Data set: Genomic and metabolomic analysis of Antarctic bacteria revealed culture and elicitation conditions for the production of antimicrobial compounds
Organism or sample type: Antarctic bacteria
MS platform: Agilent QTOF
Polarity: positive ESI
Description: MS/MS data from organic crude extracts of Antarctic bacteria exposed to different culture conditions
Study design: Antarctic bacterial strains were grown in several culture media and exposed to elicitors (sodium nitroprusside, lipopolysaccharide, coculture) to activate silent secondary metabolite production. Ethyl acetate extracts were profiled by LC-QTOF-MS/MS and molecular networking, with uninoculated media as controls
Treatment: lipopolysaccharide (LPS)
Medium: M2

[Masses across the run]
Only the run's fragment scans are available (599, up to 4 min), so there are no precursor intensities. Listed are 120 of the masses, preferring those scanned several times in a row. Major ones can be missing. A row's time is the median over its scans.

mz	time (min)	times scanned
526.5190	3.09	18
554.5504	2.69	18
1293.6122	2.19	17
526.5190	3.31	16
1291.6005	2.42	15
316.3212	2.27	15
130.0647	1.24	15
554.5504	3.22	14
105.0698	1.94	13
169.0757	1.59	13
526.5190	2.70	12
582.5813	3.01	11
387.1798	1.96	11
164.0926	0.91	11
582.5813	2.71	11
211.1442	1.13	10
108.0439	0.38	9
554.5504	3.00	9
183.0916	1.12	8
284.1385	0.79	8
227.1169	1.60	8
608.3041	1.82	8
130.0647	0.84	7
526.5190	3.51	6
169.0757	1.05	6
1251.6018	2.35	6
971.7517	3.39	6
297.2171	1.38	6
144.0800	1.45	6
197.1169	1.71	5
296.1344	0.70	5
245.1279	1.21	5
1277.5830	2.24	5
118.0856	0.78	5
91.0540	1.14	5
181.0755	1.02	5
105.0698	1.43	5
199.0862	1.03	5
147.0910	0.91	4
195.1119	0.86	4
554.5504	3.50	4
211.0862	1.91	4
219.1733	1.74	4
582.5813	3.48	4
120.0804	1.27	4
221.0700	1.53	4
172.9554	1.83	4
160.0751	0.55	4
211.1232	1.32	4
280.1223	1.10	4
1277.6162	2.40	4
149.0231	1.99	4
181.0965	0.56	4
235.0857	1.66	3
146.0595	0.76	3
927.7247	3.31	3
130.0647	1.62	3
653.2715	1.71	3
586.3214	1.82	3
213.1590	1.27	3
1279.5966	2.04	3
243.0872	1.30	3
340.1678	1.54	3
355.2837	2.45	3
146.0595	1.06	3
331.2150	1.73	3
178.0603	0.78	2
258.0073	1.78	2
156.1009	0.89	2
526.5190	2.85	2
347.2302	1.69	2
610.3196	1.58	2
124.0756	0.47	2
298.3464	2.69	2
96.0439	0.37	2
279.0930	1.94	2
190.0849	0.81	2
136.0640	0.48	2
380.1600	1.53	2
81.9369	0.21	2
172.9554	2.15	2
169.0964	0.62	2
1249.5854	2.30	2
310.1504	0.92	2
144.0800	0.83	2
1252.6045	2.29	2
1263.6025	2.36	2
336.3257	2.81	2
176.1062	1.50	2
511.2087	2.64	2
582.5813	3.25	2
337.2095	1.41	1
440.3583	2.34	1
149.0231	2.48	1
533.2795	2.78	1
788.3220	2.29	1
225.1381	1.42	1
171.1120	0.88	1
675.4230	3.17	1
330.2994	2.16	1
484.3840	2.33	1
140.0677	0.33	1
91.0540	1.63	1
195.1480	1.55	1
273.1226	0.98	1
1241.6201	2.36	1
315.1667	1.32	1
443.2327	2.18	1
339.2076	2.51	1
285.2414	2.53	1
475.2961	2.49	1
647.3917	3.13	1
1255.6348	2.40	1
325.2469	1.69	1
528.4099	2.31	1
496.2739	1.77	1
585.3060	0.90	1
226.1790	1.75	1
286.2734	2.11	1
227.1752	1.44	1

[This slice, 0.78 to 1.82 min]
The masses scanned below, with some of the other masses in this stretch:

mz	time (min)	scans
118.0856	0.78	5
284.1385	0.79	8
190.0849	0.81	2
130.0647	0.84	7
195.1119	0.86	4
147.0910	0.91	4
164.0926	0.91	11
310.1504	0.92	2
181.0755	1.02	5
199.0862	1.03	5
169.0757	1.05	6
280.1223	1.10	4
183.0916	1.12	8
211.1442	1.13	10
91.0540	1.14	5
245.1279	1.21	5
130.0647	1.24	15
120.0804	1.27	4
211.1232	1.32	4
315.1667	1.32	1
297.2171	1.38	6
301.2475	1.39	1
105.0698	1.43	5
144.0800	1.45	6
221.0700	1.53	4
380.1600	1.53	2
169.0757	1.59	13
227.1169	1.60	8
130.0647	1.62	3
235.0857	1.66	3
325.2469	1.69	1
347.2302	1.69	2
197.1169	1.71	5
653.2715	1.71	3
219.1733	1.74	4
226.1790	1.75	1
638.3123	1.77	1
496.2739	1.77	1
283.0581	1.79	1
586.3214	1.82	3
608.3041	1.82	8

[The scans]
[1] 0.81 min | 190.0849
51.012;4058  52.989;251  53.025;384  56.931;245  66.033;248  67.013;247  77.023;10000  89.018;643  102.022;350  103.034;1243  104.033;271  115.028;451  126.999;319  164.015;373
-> Ion formula C11H12NO2+; adduct and structure open. A better scan would help confirm this. Much of the strong signal is not assigned to this ion.

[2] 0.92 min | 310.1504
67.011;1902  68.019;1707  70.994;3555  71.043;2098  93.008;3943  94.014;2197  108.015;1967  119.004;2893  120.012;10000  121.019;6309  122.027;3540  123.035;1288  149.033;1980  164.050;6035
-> Ion formula C13H20N5O4+; adduct and structure open. A better scan would help confirm this. Much of the strong signal is not assigned to this ion.

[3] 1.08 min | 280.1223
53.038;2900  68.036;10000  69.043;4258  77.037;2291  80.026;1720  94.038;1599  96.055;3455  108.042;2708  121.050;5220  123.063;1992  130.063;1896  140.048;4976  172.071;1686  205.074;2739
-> No confident match or formula.

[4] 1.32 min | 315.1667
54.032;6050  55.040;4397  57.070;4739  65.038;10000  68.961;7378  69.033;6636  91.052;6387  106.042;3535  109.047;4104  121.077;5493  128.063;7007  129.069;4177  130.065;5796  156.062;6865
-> Low-mass fragments fit 130.065 C9H8N+, 57.070 C4H9+. Commonly read as 130.065 (indole methylene), though other structures fit.

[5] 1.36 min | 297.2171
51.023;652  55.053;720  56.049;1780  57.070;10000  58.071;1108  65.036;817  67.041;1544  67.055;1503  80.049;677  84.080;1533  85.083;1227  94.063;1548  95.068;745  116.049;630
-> Low-mass fragments fit 84.080 C5H10N+, 67.055 C5H7+, 57.070 C4H9+, 56.049 C3H6N+, 55.053 C4H7+, 51.023 C4H3+. Commonly read as 84.080 (lysine or pipecolate immonium), though other structures fit. Ranked ion formulas (unconfirmed): C16H29N2O3+ 0.30.

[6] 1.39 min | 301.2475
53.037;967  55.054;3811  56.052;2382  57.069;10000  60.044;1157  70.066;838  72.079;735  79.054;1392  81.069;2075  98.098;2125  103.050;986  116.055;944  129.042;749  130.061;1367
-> Tentative composition C16H33N2O3+.
Fragment ions:
  m/z 103.050 C3H7N2O2+
  m/z 98.098 C6H12N+
  m/z 81.069 C6H9+
  m/z 79.054 C6H7+
  m/z 72.079 C4H10N+
  m/z 70.066 C4H8N+
  m/z 60.044 C2H6NO+
  m/z 57.069 C4H9+
  m/z 55.054 C4H7+
  m/z 53.037 C4H5+

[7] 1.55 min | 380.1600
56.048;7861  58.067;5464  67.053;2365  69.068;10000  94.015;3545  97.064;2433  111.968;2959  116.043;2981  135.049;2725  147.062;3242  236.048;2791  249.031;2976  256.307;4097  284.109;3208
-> Low-mass fragments fit 56.048 C3H6N+.

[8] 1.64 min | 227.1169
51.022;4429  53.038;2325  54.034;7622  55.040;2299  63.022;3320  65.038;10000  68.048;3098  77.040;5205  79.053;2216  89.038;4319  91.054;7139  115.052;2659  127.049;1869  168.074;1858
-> Tentative composition C14H15N2O+.
Fragment ions:
  m/z 115.052 C9H7+
  m/z 91.054 C7H7+
  m/z 89.038 C7H5+
  m/z 79.053 C6H7+
  m/z 77.040 C6H5+
  m/z 68.048 C4H6N+
  m/z 65.038 C5H5+
  m/z 63.022 C5H3+
  m/z 54.034 C3H4N+
  m/z 53.038 C4H5+
  m/z 51.022 C4H3+

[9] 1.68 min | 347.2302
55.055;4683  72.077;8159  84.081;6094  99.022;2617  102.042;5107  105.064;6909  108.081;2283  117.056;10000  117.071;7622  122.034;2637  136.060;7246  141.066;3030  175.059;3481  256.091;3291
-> Low-mass fragments fit 108.081 C7H10N+, 105.064 C3H9N2O2+, 84.081 C5H10N+, 55.055 C4H7+. Commonly read as 84.081 (lysine or pipecolate immonium), though other structures fit.

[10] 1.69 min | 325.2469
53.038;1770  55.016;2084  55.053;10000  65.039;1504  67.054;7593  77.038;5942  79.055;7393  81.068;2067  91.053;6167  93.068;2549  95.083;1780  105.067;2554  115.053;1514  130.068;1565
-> Tentative composition C18H33N2O3+. The call may need more than this one scan.
Fragment ions:
  m/z 115.053 C9H7+
  m/z 93.068 C7H9+
  m/z 91.053 C7H7+
  m/z 79.055 C6H7+
  m/z 77.038 C6H5+
  m/z 67.054 C5H7+
  m/z 65.039 C5H5+
  m/z 55.053 C4H7+
  m/z 55.016 C3H3O+
  m/z 53.038 C4H5+

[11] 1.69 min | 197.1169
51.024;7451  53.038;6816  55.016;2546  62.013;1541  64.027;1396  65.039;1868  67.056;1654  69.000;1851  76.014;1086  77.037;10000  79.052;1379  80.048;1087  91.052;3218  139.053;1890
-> C11H17O3+; most likely C11H16O3 as [M+H]+. No structure assigned.
Fragment ions:
  m/z 77.037 C6H5+
  m/z 67.056 C5H7+
  m/z 65.039 C5H5+
  m/z 55.016 C3H3O+
  m/z 53.038 C4H5+
  m/z 51.024 C4H3+

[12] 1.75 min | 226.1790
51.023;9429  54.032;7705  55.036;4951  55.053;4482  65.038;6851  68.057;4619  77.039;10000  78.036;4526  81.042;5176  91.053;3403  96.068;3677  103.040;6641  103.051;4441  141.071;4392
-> Tentative composition C13H24NO2+.

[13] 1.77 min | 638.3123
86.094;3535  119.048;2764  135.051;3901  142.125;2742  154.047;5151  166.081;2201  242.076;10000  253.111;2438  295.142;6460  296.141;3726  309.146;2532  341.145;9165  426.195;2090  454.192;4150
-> Unassigned.

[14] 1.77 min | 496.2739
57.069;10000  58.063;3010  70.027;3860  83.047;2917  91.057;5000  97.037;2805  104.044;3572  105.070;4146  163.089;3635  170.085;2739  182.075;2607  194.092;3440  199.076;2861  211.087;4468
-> Low-mass fragments fit 105.070 C8H9+, 70.027 C3H4NO+, 58.063 C3H8N+, 57.069 C4H9+.

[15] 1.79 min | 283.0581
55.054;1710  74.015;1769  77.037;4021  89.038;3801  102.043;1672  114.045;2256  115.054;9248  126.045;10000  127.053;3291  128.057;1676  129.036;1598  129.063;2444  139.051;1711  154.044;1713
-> Tentative composition C16H11O5+. A better scan would help confirm this.
Fragment ions:
  m/z 127.053 C10H7+
  m/z 115.054 C9H7+
  m/z 89.038 C7H5+
  m/z 77.037 C6H5+

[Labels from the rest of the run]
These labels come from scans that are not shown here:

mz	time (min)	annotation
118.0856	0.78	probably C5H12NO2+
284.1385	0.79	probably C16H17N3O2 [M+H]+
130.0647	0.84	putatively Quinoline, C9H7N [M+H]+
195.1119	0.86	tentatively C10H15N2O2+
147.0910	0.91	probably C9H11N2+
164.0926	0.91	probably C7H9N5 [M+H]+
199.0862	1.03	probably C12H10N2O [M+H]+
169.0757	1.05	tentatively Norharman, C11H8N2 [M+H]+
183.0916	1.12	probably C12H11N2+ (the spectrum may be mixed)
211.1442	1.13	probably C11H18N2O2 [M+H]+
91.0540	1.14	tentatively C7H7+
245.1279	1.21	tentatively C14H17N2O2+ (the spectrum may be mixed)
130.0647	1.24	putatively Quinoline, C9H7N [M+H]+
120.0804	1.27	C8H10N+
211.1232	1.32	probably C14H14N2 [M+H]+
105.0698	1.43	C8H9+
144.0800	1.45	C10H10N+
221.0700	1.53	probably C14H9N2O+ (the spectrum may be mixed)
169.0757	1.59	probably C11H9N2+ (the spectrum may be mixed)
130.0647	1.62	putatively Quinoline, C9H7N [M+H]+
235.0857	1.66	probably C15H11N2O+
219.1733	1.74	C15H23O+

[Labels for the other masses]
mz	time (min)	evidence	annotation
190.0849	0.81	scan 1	probably C11H12NO2+ (the spectrum may be mixed)
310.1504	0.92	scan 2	probably C13H20N5O4+ (the spectrum may be mixed)
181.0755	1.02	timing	probably [M+H-H2O]+ of the molecule that gives 199.0862 (C12H10N2O)
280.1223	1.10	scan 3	unknown
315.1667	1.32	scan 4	unknown
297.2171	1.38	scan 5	unknown
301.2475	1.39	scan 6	tentatively C16H33N2O3+
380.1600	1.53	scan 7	unknown
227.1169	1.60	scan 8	tentatively C14H15N2O+
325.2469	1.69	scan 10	tentatively C18H33N2O3+
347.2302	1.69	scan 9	unknown
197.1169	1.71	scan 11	probably C11H16O3 [M+H]+
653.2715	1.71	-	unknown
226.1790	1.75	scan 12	tentatively C13H24NO2+
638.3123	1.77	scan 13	unknown
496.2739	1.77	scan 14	unknown
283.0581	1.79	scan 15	tentatively C16H11O5+
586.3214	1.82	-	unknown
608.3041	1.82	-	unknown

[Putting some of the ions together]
- At 1.03 min, 2 masses probably come from one molecule, C12H10N2O: 199.0862 [M+H]+ and 181.0755 [M+H-H2O]+.